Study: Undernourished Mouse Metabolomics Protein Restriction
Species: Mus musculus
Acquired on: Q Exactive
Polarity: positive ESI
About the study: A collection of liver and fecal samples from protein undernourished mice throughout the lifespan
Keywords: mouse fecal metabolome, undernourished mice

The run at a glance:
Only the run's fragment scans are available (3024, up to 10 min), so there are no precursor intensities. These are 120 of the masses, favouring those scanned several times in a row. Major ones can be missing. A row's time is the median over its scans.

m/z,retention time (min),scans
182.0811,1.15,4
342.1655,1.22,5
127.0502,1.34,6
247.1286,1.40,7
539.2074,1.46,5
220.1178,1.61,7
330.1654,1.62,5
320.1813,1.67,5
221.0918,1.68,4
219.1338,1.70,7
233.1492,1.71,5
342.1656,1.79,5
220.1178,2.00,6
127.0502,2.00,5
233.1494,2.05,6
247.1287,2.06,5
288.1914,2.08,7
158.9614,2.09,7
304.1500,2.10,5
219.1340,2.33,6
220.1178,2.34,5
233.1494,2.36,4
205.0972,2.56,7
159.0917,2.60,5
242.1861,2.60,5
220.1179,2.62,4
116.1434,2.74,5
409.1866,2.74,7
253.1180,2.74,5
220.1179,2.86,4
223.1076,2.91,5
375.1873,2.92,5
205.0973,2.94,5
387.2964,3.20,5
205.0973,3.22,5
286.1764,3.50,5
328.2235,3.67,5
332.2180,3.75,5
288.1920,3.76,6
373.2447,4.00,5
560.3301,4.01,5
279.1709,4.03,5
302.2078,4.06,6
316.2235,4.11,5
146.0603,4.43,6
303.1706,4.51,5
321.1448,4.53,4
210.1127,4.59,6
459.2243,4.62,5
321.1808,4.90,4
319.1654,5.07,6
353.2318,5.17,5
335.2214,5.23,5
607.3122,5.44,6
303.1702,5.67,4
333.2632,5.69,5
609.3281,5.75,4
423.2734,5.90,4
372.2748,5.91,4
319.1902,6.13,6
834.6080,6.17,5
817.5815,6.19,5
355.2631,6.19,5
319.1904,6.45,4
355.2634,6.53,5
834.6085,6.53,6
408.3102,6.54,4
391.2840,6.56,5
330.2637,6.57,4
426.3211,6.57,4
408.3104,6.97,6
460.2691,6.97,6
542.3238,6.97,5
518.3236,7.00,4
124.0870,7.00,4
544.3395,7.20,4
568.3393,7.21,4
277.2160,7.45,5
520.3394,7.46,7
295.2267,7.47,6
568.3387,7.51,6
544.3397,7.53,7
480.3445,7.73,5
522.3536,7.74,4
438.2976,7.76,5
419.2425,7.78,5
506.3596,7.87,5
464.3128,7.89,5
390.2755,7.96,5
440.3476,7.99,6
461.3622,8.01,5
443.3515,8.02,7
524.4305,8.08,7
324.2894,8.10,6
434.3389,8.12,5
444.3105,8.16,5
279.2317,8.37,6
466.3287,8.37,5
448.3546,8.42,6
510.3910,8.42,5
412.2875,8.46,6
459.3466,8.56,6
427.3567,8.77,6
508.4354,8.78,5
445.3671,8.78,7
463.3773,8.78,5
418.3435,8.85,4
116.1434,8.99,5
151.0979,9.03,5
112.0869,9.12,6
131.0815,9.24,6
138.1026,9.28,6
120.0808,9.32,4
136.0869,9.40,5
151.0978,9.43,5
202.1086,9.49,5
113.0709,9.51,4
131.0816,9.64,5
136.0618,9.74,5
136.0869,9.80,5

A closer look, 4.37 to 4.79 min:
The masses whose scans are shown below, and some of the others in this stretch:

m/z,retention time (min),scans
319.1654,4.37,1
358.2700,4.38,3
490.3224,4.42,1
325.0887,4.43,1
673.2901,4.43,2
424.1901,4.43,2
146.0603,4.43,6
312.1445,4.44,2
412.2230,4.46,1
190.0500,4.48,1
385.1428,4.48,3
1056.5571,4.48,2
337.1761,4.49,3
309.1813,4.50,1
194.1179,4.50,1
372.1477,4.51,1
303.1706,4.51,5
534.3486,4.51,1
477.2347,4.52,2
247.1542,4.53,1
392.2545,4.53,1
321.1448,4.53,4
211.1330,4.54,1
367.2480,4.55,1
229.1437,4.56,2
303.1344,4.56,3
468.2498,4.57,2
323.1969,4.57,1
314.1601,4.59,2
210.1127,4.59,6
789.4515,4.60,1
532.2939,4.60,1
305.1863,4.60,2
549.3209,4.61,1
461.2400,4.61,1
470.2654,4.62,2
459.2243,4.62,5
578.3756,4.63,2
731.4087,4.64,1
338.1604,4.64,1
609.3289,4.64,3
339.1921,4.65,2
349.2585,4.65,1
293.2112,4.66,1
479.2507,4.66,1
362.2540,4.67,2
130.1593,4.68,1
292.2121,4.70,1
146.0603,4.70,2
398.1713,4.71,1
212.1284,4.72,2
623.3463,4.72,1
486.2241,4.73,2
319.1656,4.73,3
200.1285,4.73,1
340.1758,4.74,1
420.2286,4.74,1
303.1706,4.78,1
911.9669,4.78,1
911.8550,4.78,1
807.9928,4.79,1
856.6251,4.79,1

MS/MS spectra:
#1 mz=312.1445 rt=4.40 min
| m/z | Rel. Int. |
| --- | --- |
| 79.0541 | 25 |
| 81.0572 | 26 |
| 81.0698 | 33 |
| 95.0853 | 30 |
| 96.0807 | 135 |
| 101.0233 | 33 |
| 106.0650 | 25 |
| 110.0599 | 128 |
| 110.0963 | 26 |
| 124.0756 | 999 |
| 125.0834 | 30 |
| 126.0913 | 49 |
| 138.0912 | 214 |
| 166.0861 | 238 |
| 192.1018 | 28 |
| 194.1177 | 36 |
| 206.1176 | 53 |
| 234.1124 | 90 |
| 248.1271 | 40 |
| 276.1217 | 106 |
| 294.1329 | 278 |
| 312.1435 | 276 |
Composition C15H22NO6+; not identified further. (p = 0.99).
Annotated peaks:
  312.1435 C15H22NO6+ precursor
  294.1329 C15H20NO5+ loss of H2O
  276.1217 C15H18NO4+ loss of 2 H2O
  248.1271 C14H18NO3+ loss of CH2O2 + H2O
  234.1124 C13H16NO3+ loss of C2H6O3
  206.1176 C12H16NO2+
  166.0861 C9H12NO2+
  138.0912 C8H12NO+
  126.0913 C7H12NO+
  124.0756 C7H10NO+
  110.0599 C6H8NO+
  96.0807 C6H10N+

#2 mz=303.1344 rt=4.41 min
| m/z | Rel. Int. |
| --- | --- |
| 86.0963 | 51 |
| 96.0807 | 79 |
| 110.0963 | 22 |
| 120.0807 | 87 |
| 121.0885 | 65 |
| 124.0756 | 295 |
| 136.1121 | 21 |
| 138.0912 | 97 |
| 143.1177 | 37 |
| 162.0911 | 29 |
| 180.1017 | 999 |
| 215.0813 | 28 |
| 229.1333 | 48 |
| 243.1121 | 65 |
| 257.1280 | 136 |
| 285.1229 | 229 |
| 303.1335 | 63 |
Composition C16H19N2O4+; not identified further. (p = 0.99).
Annotated peaks:
  303.1335 C16H19N2O4+ precursor
  285.1229 C16H17N2O3+ loss of H2O
  257.1280 C15H17N2O2+ loss of CH2O2
  243.1121 C14H15N2O2+ loss of C2H4O2
  229.1333 C14H17N2O+ loss of C2H2O3
  180.1017 C10H14NO2+
  138.0912 C8H12NO+
  124.0756 C7H10NO+
  120.0807 C8H10N+
  96.0807 C6H10N+
  86.0963 C5H12N+

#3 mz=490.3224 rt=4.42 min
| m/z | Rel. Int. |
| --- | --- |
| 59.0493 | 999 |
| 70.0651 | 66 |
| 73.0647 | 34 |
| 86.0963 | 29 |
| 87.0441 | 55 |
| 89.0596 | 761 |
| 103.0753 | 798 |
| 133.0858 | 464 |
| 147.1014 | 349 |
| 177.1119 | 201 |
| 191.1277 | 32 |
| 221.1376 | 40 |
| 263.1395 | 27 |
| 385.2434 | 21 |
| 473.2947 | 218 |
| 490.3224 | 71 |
Composition C21H48NO11+; not identified further. (p = 1.00). Likely class: Organooxygen compounds.
Annotated peaks:
  490.3224 C21H48NO11+ precursor
  473.2947 C21H45O11+ loss of NH3
  177.1119 C8H17O4+
  147.1014 C7H15O3+
  133.0858 C6H13O3+
  103.0753 C5H11O2+
  89.0596 C4H9O2+
  87.0441 C4H7O2+
  59.0493 C3H7O+

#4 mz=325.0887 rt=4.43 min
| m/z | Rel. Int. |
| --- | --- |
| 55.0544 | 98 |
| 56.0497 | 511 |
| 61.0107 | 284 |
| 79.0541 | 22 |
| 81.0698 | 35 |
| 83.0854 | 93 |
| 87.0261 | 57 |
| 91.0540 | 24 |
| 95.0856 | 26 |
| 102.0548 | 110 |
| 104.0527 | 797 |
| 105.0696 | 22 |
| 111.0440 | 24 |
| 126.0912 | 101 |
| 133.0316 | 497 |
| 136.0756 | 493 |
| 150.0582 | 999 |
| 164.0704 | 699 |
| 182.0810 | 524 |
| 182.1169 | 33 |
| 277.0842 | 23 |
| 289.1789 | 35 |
Tentatively CSCCC(NC(=O)NC(CCSC)C(=O)O)C(=O)O (C11H20N2O5S2, [M+H]+). (p = 0.55).
Ranked candidates for C11H20N2O5S2 [M+H]+:
  CSCCC(NC(=O)NC(CCSC)C(=O)O)C(=O)O (0.55)
  not listed (0.45)
Annotated peaks:
  182.0810 C9H12NO3+
  164.0704 C9H10NO2+
  150.0582 C5H12NO2S+
  136.0756 C8H10NO+
  133.0316 C5H9O2S+
  126.0912 C7H12NO+
  104.0527 C4H10NS+
  102.0548 C4H8NO2+
  87.0261 C4H7S+
  83.0854 C6H11+
  61.0107 C2H5S+
  56.0497 C3H6N+
  55.0544 C4H7+

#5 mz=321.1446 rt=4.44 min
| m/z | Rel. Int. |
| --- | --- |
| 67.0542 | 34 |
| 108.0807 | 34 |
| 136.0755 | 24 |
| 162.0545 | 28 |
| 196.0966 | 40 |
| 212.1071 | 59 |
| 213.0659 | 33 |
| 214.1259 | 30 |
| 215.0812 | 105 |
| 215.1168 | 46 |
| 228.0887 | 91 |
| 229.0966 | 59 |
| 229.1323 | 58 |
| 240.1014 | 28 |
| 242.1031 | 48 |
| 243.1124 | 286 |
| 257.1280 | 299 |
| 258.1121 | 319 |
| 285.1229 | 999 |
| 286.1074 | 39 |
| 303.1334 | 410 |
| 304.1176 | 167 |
Ion formula probably C16H21N2O5+. (p = 0.59).
Annotated peaks:
  304.1176 C16H18NO5+ loss of NH3
  303.1334 C16H19N2O4+ loss of H2O
  285.1229 C16H17N2O3+ loss of 2 H2O
  258.1121 C15H16NO3+ loss of CH5NO2
  257.1280 C15H17N2O2+ loss of CH2O2 + H2O
  243.1124 C14H15N2O2+ loss of C2H6O3
  229.1323 C14H17N2O+ loss of C2H4O4
  229.0966 C13H13N2O2+ loss of C3H8O3
  215.1168 C13H15N2O+
  215.0812 C12H11N2O2+
  212.1071 C14H14NO+

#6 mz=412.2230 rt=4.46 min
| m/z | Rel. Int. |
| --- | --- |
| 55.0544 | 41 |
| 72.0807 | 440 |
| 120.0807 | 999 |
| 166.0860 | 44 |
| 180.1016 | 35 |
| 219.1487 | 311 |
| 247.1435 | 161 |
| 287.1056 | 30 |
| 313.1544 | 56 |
C23H30N3O4+; most likely C23H29N3O4 as [M+H]+. No structure assigned. (p = 1.00).
Annotated peaks:
  313.1544 C18H21N2O3+ loss of C5H9NO
  247.1435 C14H19N2O2+
  219.1487 C13H19N2O+
  166.0860 C9H12NO2+
  120.0807 C8H10N+
  72.0807 C4H10N+
  55.0544 C4H7+

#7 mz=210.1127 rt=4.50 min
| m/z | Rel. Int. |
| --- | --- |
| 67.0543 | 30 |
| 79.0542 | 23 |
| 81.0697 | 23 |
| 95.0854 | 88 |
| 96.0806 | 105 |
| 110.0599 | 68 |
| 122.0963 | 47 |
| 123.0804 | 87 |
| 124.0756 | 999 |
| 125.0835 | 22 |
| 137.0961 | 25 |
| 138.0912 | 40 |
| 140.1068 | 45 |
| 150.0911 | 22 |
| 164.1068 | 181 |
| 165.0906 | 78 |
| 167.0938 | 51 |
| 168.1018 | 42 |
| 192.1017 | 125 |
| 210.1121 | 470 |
C11H16NO3+; most likely C11H15NO3 as [M+H]+. No structure assigned. (p = 0.78).
Annotated peaks:
  210.1121 C11H16NO3+ precursor
  192.1017 C11H14NO2+ loss of H2O
  168.1018 C9H14NO2+ loss of C2H2O
  165.0906 C10H13O2+ loss of CH3NO
  164.1068 C10H14NO+ loss of CH2O2
  140.1068 C8H14NO+ loss of C3H2O2
  124.0756 C7H10NO+ loss of C4H6O2
  123.0804 C8H11O+ loss of C3H5NO2
  122.0963 C8H12N+ loss of C3H4O3
  110.0599 C6H8NO+
  96.0806 C6H10N+
  95.0854 C7H11+

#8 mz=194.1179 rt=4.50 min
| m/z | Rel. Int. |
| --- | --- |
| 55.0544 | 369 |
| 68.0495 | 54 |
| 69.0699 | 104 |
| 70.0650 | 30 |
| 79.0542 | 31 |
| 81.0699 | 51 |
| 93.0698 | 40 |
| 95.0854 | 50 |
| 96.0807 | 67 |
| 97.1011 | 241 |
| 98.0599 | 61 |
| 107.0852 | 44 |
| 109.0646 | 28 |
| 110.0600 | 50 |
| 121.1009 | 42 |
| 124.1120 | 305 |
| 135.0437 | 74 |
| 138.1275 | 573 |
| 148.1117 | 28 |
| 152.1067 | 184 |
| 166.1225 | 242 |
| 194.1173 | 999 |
Composition C11H16NO2+; not identified further. (p = 0.96).
Annotated peaks:
  194.1173 C11H16NO2+ precursor
  166.1225 C10H16NO+ loss of CO
  152.1067 C9H14NO+ loss of C2H2O
  148.1117 C10H14N+ loss of CH2O2
  138.1275 C9H16N+ loss of C2O2
  135.0437 C8H7O2+ loss of C3H9N
  124.1120 C8H14N+ loss of C3H2O2
  121.1009 C9H13+ loss of C2H3NO2
  110.0600 C6H8NO+ loss of C5H8O
  109.0646 C7H9O+ loss of C4H7NO
  107.0852 C8H11+ loss of C3H5NO2
  98.0599 C5H8NO+ loss of C6H8O
  97.1011 C7H13+ loss of C4H3NO2
  96.0807 C6H10N+ loss of C5H6O2
  95.0854 C7H11+ loss of C4H5NO2
  93.0698 C7H9+
  81.0699 C6H9+
  79.0542 C6H7+
  70.0650 C4H8N+
  69.0699 C5H9+
  68.0495 C4H6N+
  55.0544 C4H7+

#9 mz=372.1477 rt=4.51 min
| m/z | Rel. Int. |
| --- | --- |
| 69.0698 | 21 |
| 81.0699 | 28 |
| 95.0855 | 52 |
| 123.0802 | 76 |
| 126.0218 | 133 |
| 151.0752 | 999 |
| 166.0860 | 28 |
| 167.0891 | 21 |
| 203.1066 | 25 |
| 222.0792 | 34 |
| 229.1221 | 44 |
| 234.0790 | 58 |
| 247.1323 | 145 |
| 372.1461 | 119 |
C17H26NO6S+; most likely C17H25NO6S as [M+H]+. No structure assigned. (p = 0.99). Likely class: Benzopyrans.
Ranked candidates for C17H25NO6S [M+H]+:
  Cc1c(O)cc2c(c1C)OC(C)(CCC(=O)NCCS(=O)(=O)O)CC2 (in silico) (0.20)
  not listed (0.80)
Annotated peaks:
  372.1461 C17H26NO6S+ precursor
  247.1323 C15H19O3+
  234.0790 C9H16NO4S+
  229.1221 C15H17O2+
  151.0752 C9H11O2+
  126.0218 C2H8NO3S+
  123.0802 C8H11O+
  95.0855 C7H11+

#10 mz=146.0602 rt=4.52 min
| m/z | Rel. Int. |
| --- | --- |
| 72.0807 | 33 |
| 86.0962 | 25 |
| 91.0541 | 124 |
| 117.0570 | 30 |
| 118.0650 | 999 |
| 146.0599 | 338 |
Composition C9H8NO+; not identified further. (p = 1.00).
Annotated peaks:
  146.0599 C9H8NO+ precursor
  118.0650 C8H8N+ loss of CO
  91.0541 C7H7+ loss of C2HNO

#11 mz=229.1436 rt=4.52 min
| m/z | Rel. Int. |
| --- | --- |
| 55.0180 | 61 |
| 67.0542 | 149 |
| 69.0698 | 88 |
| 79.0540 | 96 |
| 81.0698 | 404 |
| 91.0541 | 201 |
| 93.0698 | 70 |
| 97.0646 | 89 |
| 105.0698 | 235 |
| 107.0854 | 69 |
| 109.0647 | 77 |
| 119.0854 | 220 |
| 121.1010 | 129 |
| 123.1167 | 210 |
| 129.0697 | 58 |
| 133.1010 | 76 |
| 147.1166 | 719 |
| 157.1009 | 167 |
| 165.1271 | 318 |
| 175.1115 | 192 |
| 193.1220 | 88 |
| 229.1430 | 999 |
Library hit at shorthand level: FA 12:2;O2 | C12H20O4 | [M+H]+. Compound class: fatty acid.
Annotated peaks:
  229.1430 C12H21O4+ precursor
  193.1220 C12H17O2+ loss of 2 H2O
  175.1115 C12H15O+ loss of 3 H2O
  165.1271 C11H17O+ loss of CH2O2 + H2O
  157.1009 C12H13+
  147.1166 C11H15+
  133.1010 C10H13+
  129.0697 C10H9+
  123.1167 C9H15+
  121.1010 C9H13+
  119.0854 C9H11+
  109.0647 C7H9O+
  107.0854 C8H11+
  105.0698 C8H9+
  97.0646 C6H9O+
  93.0698 C7H9+
  91.0541 C7H7+
  81.0698 C6H9+
  79.0540 C6H7+
  69.0698 C5H9+
  67.0542 C5H7+
  55.0180 C3H3O+

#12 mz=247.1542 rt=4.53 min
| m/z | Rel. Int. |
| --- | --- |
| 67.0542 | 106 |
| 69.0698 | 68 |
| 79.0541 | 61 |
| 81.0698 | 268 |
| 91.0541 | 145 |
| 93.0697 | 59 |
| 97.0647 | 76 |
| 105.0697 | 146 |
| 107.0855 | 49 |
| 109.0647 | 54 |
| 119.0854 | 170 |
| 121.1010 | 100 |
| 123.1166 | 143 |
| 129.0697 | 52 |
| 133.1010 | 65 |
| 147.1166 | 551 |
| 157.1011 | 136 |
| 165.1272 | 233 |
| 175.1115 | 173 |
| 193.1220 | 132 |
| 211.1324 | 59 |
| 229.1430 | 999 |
C12H23O5+; most likely C12H22O5 as [M+H]+. No structure assigned. (p = 0.99).
Ranked candidates for C12H22O5 [M+H]+:
  3-hydroxydodecanedioic acid, O=C(O)CCCCCCCCC(O)CC(=O)O (0.43)
  6-hydroxydodecanedioic acid, O=C(O)CCCCCC(O)CCCCC(=O)O (0.08)
  5-hydroxydodecanedioic acid, O=C(O)CCCCCCC(O)CCCC(=O)O (0.05)
  not listed (0.44)
Annotated peaks:
  229.1430 C12H21O4+ loss of H2O
  211.1324 C12H19O3+ loss of 2 H2O
  193.1220 C12H17O2+ loss of 3 H2O
  175.1115 C12H15O+
  165.1272 C11H17O+
  157.1011 C12H13+
  147.1166 C11H15+
  133.1010 C10H13+
  129.0697 C10H9+
  123.1166 C9H15+
  121.1010 C9H13+
  119.0854 C9H11+
  109.0647 C7H9O+
  107.0855 C8H11+
  105.0697 C8H9+
  97.0647 C6H9O+
  93.0697 C7H9+
  91.0541 C7H7+
  81.0698 C6H9+
  79.0541 C6H7+
  69.0698 C5H9+
  67.0542 C5H7+

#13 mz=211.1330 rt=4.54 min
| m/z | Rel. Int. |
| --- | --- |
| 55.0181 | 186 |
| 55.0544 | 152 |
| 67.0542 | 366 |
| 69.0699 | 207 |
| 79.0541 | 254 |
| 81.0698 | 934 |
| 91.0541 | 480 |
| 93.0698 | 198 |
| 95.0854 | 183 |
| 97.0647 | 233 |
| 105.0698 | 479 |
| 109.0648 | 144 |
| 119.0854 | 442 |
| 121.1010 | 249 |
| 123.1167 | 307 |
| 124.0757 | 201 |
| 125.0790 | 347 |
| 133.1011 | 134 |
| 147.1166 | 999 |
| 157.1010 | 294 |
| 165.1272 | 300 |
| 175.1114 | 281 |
Elutes with scan 11, and the two masses fit one molecule, C12H20O4, as [M+H]+ there and [M+H-H2O]+ here. That would make the ion C12H19O3+.
Annotated peaks:
  175.1114 C12H15O+ loss of 2 H2O
  165.1272 C11H17O+ loss of CH2O2
  157.1010 C12H13+ loss of 3 H2O
  147.1166 C11H15+ loss of CH2O2 + H2O
  133.1011 C10H13+ loss of C2H6O3
  123.1167 C9H15+ loss of C3H4O3
  121.1010 C9H13+ loss of C3H6O3
  119.0854 C9H11+ loss of C3H8O3
  109.0648 C7H9O+
  105.0698 C8H9+
  97.0647 C6H9O+
  95.0854 C7H11+
  93.0698 C7H9+
  91.0541 C7H7+
  81.0698 C6H9+
  79.0541 C6H7+
  69.0699 C5H9+
  67.0542 C5H7+
  55.0544 C4H7+
  55.0181 C3H3O+

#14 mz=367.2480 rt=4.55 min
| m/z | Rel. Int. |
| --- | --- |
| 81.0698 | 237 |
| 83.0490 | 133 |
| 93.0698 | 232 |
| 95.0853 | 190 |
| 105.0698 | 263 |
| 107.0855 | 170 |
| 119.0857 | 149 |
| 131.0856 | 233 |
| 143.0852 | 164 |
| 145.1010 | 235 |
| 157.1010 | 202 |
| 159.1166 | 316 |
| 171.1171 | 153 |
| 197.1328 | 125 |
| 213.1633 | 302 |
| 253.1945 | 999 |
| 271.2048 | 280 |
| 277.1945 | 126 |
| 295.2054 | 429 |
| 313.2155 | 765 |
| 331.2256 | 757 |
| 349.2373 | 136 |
Composition C21H35O5+; not identified further. (p = 1.00). Likely class: Steroids and steroid derivatives.
Annotated peaks:
  349.2373 C21H33O4+ loss of H2O
  331.2256 C21H31O3+ loss of 2 H2O
  313.2155 C21H29O2+ loss of 3 H2O
  295.2054 C21H27O+
  277.1945 C21H25+
  271.2048 C19H27O+
  253.1945 C19H25+
  197.1328 C15H17+
  171.1171 C13H15+
  159.1166 C12H15+
  157.1010 C12H13+
  145.1010 C11H13+
  143.0852 C11H11+
  131.0856 C10H11+
  119.0857 C9H11+
  107.0855 C8H11+
  105.0698 C8H9+
  95.0853 C7H11+
  93.0698 C7H9+
  83.0490 C5H7O+
  81.0698 C6H9+

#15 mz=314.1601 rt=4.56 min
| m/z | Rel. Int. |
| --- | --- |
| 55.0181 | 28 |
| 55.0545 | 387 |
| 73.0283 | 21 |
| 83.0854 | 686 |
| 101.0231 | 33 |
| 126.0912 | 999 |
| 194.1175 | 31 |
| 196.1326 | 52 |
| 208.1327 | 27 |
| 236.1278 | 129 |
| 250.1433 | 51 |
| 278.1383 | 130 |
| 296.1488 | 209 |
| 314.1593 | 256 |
Composition C15H24NO6+; not identified further. (p = 0.97). Likely class: Carboxylic acids and derivatives.
Annotated peaks:
  314.1593 C15H24NO6+ precursor
  296.1488 C15H22NO5+ loss of H2O
  278.1383 C15H20NO4+ loss of 2 H2O
  250.1433 C14H20NO3+ loss of CH2O2 + H2O
  236.1278 C13H18NO3+ loss of C2H6O3
  196.1326 C11H18NO2+
  126.0912 C7H12NO+
  83.0854 C6H11+
  55.0545 C4H7+

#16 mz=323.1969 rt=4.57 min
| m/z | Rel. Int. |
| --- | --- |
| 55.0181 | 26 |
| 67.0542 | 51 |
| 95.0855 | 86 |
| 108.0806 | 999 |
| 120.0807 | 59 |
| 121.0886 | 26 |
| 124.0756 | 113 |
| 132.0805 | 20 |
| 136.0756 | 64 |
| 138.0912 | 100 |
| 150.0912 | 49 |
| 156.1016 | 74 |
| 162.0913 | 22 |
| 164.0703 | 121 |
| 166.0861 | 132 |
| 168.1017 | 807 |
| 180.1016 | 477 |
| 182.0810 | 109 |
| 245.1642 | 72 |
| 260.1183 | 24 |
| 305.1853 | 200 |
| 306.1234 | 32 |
Ion formula probably C17H27N2O4+. (p = 0.64).
Annotated peaks:
  305.1853 C17H25N2O3+ loss of H2O
  245.1642 C15H21N2O+ loss of C2H6O3
  182.0810 C9H12NO3+
  180.1016 C10H14NO2+
  168.1017 C9H14NO2+
  166.0861 C9H12NO2+
  164.0703 C9H10NO2+
  156.1016 C8H14NO2+
  150.0912 C9H12NO+
  138.0912 C8H12NO+
  136.0756 C8H10NO+
  124.0756 C7H10NO+
  120.0807 C8H10N+
  108.0806 C7H10N+
  95.0855 C7H11+
  67.0542 C5H7+

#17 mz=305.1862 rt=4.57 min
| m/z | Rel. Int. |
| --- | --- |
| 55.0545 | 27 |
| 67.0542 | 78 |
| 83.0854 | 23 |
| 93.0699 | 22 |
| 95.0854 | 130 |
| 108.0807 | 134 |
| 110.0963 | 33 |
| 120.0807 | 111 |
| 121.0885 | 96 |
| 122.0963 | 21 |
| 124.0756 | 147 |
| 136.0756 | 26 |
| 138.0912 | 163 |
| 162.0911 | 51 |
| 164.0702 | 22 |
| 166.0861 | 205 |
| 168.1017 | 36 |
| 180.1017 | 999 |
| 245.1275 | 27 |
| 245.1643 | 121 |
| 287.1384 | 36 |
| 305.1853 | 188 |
Composition C17H25N2O3+; not identified further. (p = 0.98).
Annotated peaks:
  305.1853 C17H25N2O3+ precursor
  245.1643 C15H21N2O+ loss of C2H4O2
  180.1017 C10H14NO2+
  166.0861 C9H12NO2+
  162.0911 C10H12NO+
  138.0912 C8H12NO+
  124.0756 C7H10NO+
  120.0807 C8H10N+
  108.0807 C7H10N+
  95.0854 C7H11+
  67.0542 C5H7+

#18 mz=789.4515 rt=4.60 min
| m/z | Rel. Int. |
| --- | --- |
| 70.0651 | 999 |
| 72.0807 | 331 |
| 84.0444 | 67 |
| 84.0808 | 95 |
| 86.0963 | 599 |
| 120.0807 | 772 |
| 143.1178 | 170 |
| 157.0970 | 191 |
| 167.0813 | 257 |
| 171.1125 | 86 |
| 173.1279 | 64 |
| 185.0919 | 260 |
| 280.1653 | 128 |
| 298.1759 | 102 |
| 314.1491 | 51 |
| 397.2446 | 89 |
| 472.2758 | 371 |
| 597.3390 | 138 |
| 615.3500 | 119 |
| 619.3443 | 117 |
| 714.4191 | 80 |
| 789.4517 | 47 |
C38H61N8O10+; most likely C38H60N8O10 as [M+H]+. No structure assigned. (p = 0.96). Likely class: Polypeptides.
Annotated peaks:
  789.4517 C38H61N8O10+ precursor
  714.4191 C36H56N7O8+ loss of C2H5NO2
  619.3443 C30H47N6O8+
  472.2758 C21H38N5O7+
  314.1491 C17H20N3O3+
  280.1653 C14H22N3O3+
  185.0919 C8H13N2O3+
  173.1279 C8H17N2O2+
  171.1125 C8H15N2O2+
  167.0813 C8H11N2O2+
  157.0970 C7H13N2O2+
  143.1178 C7H15N2O+
  120.0807 C8H10N+
  86.0963 C5H12N+
  84.0808 C5H10N+
  84.0444 C4H6NO+
  72.0807 C4H10N+
  70.0651 C4H8N+

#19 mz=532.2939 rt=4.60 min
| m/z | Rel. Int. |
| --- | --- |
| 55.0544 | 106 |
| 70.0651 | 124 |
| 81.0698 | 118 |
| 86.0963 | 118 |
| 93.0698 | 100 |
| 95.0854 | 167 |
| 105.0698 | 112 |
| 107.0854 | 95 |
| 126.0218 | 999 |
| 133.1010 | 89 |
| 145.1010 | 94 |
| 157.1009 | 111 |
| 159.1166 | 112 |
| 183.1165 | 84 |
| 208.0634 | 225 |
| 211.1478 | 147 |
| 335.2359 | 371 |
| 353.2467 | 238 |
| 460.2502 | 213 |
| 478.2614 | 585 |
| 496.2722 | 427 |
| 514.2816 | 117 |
C26H46NO8S+; most likely C26H45NO8S as [M+H]+. No structure assigned. (p = 0.98). Likely class: Steroids and steroid derivatives.
Ranked candidates for C26H45NO8S [M+H]+:
  CC(CCC(=O)NCCS(=O)(=O)O)C1CCC2C3C(O)CC4C(O)C(O)CCC4(C)C3CC(O)C12C (0.09)
  CC(CCC(=O)NCCS(=O)(=O)O)C1CCC2(O)C3C(O)CC4CC(O)CC(O)C4(C)C3CCC12C (0.05)
  CC(CC(O)C(=O)NCCS(=O)(=O)O)C1CC(O)C2C3C(O)CC4CC(O)CCC4(C)C3CCC12C (0.05)
  CC(CCC(=O)NCCS(=O)(=O)O)C1CCC2C3C(O)C(O)C4CC(O)CCC4(C)C3CC(O)C12C (in silico) (0.03)
  not listed (0.78)
Annotated peaks:
  514.2816 C26H44NO7S+ loss of H2O
  496.2722 C26H42NO6S+ loss of 2 H2O
  478.2614 C26H40NO5S+ loss of 3 H2O
  460.2502 C26H38NO4S+
  353.2467 C24H33O2+
  335.2359 C24H31O+
  211.1478 C16H19+
  208.0634 C7H14NO4S+
  183.1165 C14H15+
  159.1166 C12H15+
  157.1009 C12H13+
  145.1010 C11H13+
  133.1010 C10H13+
  126.0218 C2H8NO3S+
  107.0854 C8H11+
  105.0698 C8H9+
  95.0854 C7H11+
  93.0698 C7H9+
  86.0963 C5H12N+
  81.0698 C6H9+
  70.0651 C4H8N+
  55.0544 C4H7+

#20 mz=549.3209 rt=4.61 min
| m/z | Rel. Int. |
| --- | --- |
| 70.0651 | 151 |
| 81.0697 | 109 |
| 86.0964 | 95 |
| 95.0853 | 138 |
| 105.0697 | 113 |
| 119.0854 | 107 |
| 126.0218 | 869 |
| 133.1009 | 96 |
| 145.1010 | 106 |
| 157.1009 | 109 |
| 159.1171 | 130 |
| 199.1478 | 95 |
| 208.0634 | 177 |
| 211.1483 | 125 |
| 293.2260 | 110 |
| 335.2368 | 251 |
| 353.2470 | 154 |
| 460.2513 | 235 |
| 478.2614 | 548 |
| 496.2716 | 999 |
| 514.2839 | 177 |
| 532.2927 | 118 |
Comes out with scan 19, and together they fit one molecule, C26H45NO8S, as [M+H]+ there and [M+NH4]+ here. The ion is then C26H49N2O8S+.
Annotated peaks:
  532.2927 C26H46NO8S+ loss of NH3
  514.2839 C26H44NO7S+ loss of H2O + NH3
  496.2716 C26H42NO6S+ loss of 2 H2O + NH3
  478.2614 C26H40NO5S+
  460.2513 C26H38NO4S+
  211.1483 C16H19+
  199.1478 C15H19+
  159.1171 C12H15+
  157.1009 C12H13+
  145.1010 C11H13+
  133.1009 C10H13+
  126.0218 C2H8NO3S+
  119.0854 C9H11+
  105.0697 C8H9+
  95.0853 C7H11+
  81.0697 C6H9+

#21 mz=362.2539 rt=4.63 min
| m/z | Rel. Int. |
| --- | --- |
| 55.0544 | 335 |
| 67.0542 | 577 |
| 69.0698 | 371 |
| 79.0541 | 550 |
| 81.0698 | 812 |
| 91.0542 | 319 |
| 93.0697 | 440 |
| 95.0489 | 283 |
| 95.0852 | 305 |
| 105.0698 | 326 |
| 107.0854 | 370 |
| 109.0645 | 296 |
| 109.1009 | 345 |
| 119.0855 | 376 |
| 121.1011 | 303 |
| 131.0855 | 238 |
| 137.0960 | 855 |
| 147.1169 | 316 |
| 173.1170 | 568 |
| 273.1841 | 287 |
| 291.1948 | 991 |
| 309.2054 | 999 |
Composition C18H36NO6+; not identified further. (p = 1.00).
Annotated peaks:
  309.2054 C18H29O4+ loss of 2 H2O + NH3
  291.1948 C18H27O3+
  273.1841 C18H25O2+
  173.1170 C9H17O3+
  147.1169 C11H15+
  137.0960 C9H13O+
  131.0855 C10H11+
  121.1011 C9H13+
  119.0855 C9H11+
  109.1009 C8H13+
  109.0645 C7H9O+
  107.0854 C8H11+
  105.0698 C8H9+
  95.0852 C7H11+
  95.0489 C6H7O+
  93.0697 C7H9+
  91.0542 C7H7+
  81.0698 C6H9+
  79.0541 C6H7+
  69.0698 C5H9+
  67.0542 C5H7+
  55.0544 C4H7+

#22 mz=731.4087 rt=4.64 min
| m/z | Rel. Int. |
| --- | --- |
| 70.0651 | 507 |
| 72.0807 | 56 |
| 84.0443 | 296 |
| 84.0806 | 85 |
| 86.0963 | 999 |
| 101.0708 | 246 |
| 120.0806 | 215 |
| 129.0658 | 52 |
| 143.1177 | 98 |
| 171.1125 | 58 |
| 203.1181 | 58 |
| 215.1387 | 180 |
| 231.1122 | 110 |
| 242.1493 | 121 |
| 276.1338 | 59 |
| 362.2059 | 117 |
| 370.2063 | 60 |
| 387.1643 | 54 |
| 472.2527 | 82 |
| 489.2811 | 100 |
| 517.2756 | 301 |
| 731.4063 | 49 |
C35H55N8O9+; most likely C35H54N8O9 as [M+H]+. No structure assigned. (p = 0.96). Likely class: Polypeptides.
Annotated peaks:
  731.4063 C35H55N8O9+ precursor
  517.2756 C25H37N6O6+
  370.2063 C15H32NO9+
  276.1338 C14H18N3O3+
  242.1493 C11H20N3O3+
  231.1122 C13H15N2O2+
  215.1387 C10H19N2O3+
  203.1181 C12H15N2O+
  171.1125 C8H15N2O2+
  143.1177 C7H15N2O+
  129.0658 C5H9N2O2+
  120.0806 C8H10N+
  101.0708 C4H9N2O+
  86.0963 C5H12N+
  84.0806 C5H10N+
  84.0443 C4H6NO+
  72.0807 C4H10N+
  70.0651 C4H8N+

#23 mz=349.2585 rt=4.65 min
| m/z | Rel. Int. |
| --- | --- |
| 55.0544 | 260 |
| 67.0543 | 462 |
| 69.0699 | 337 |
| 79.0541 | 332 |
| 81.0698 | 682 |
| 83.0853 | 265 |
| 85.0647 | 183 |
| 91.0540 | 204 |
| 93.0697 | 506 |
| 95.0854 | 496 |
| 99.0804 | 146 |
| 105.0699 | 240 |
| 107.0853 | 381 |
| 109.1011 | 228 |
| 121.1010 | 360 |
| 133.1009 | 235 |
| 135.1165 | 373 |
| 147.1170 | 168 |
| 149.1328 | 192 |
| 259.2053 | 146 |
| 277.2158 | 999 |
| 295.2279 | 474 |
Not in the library, but it fragments like FA 18:1;O2 offset by +34.0055 = +H2O2. That gives C18H36O6 ([M+H]+). The link is tentative.
Annotated peaks:
  149.1328 C11H17+
  147.1170 C11H15+
  135.1165 C10H15+
  121.1010 C9H13+
  109.1011 C8H13+
  107.0853 C8H11+
  105.0699 C8H9+
  95.0854 C7H11+
  93.0697 C7H9+
  91.0540 C7H7+
  85.0647 C5H9O+
  83.0853 C6H11+
  81.0698 C6H9+
  79.0541 C6H7+
  69.0699 C5H9+
  67.0543 C5H7+
  55.0544 C4H7+

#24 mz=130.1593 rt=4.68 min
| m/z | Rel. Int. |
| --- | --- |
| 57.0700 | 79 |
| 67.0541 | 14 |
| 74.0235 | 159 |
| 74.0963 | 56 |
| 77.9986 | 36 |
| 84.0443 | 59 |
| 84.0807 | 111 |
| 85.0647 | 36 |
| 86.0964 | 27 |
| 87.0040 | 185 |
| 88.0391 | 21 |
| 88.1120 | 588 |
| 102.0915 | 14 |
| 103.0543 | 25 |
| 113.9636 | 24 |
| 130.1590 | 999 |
Composition C8H20N+; not identified further. (p = 1.00). Likely class: Organonitrogen compounds.
Annotated peaks:
  130.1590 C8H20N+ precursor
  88.1120 C5H14N+ loss of C3H6
  86.0964 C5H12N+ loss of C3H8
  74.0963 C4H12N+ loss of C4H8
  57.0700 C4H9+ loss of C4H11N

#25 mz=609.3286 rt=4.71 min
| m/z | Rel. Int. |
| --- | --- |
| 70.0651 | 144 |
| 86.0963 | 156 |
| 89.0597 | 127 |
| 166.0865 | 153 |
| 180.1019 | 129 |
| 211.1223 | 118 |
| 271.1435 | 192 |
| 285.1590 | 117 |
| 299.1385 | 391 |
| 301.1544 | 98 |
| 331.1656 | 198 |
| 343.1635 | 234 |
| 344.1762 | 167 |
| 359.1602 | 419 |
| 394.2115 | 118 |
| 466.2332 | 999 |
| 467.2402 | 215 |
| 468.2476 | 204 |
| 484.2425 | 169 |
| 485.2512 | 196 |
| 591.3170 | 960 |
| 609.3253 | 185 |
C33H45N4O7+; most likely C33H44N4O7 as [M+H]+. No structure assigned. (p = 0.96). Likely class: Tetrapyrroles and derivatives.
Annotated peaks:
  609.3253 C33H45N4O7+ precursor
  591.3170 C33H43N4O6+ loss of H2O
  484.2425 C26H34N3O6+
  468.2476 C26H34N3O5+
  467.2402 C26H33N3O5+•
  466.2332 C26H32N3O5+
  394.2115 C23H28N3O3+
  359.1602 C19H23N2O5+
  344.1762 C22H22N3O+
  343.1635 C19H23N2O4+
  331.1656 C18H23N2O4+
  301.1544 C17H21N2O3+
  299.1385 C17H19N2O3+
  285.1590 C17H21N2O2+
  271.1435 C16H19N2O2+
  211.1223 C14H15N2+
  180.1019 C10H14NO2+
  166.0865 C9H12NO2+
  86.0963 C5H12N+
  70.0651 C4H8N+

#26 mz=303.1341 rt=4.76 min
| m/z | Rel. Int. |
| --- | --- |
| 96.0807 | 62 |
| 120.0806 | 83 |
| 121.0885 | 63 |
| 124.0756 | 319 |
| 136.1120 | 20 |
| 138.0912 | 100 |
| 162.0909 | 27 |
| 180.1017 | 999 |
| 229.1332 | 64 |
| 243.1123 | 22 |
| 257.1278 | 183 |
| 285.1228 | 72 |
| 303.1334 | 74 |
Composition C16H19N2O4+; not identified further. (p = 0.99).
Annotated peaks:
  303.1334 C16H19N2O4+ precursor
  285.1228 C16H17N2O3+ loss of H2O
  257.1278 C15H17N2O2+ loss of CH2O2
  229.1332 C14H17N2O+ loss of C2H2O3
  180.1017 C10H14NO2+
  138.0912 C8H12NO+
  124.0756 C7H10NO+
  120.0806 C8H10N+
  96.0807 C6H10N+

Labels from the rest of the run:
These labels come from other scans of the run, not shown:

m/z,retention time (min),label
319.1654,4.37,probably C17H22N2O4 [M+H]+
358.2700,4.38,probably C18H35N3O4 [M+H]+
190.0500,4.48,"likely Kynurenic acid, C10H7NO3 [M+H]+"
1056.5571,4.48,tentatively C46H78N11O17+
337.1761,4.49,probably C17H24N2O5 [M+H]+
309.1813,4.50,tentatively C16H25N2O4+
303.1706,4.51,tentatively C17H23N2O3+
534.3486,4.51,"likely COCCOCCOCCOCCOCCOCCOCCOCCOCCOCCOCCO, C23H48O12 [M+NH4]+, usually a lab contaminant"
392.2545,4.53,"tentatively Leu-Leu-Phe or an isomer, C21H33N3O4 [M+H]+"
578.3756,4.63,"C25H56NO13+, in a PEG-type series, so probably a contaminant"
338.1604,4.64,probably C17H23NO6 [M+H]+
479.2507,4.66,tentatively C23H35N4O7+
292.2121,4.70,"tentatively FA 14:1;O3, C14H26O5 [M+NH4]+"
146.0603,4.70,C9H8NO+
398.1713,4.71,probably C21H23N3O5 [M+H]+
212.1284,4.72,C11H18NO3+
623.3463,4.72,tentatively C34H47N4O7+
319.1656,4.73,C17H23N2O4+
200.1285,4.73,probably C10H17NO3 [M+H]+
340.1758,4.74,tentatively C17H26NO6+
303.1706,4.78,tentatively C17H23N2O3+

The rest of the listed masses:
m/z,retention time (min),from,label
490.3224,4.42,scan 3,"C21H48NO11+, in a PEG-type series, so probably a contaminant"
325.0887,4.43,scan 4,"tentatively CSCCC(NC(=O)NC(CCSC)C(=O)O)C(=O)O, C11H20N2O5S2 [M+H]+"
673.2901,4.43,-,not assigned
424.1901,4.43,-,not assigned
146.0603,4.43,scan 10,C9H8NO+
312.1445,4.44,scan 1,C15H22NO6+
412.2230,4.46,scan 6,probably C23H29N3O4 [M+H]+
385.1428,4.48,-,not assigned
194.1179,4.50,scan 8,C11H16NO2+
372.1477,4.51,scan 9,probably C17H25NO6S [M+H]+
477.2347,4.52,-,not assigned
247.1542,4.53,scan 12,probably C12H22O5 [M+H]+
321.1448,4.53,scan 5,tentatively C16H21N2O5+
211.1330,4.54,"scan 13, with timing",probably [M+H-H2O]+ of the molecule that gives 229.1437 (putatively FA 12:2;O2)
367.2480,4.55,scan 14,C21H35O5+
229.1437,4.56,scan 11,"putatively FA 12:2;O2, C12H20O4 [M+H]+"
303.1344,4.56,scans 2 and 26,C16H19N2O4+
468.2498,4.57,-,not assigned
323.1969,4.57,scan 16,tentatively C17H27N2O4+
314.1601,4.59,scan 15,C15H24NO6+
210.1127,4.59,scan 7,probably C11H15NO3 [M+H]+
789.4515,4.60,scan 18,probably C38H60N8O10 [M+H]+
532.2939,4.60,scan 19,probably C26H45NO8S [M+H]+
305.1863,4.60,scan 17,C17H25N2O3+
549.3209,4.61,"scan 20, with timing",probably [M+NH4]+ of the molecule that gives 532.2939 (C26H45NO8S)
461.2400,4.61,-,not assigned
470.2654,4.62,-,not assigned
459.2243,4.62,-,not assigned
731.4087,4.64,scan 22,probably C35H54N8O9 [M+H]+
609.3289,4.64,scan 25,probably C33H44N4O7 [M+H]+
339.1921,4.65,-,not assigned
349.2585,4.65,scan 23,probably C18H36O6 [M+H]+
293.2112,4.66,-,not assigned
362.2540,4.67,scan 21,C18H36NO6+
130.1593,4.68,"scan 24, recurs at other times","C8H20N+ (perhaps background, or a peak's tail)"
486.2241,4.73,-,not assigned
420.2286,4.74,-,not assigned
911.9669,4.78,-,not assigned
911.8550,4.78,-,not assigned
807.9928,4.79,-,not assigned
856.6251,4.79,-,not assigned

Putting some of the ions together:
- At 4.56 min, 2 masses probably come from one molecule, putatively FA 12:2;O2 (C12H20O4): 229.1437 [M+H]+ and 211.1330 [M+H-H2O]+.
- At 4.60 min, 2 masses probably come from one molecule, C26H45NO8S: 532.2939 [M+H]+ and 549.3209 [M+NH4]+.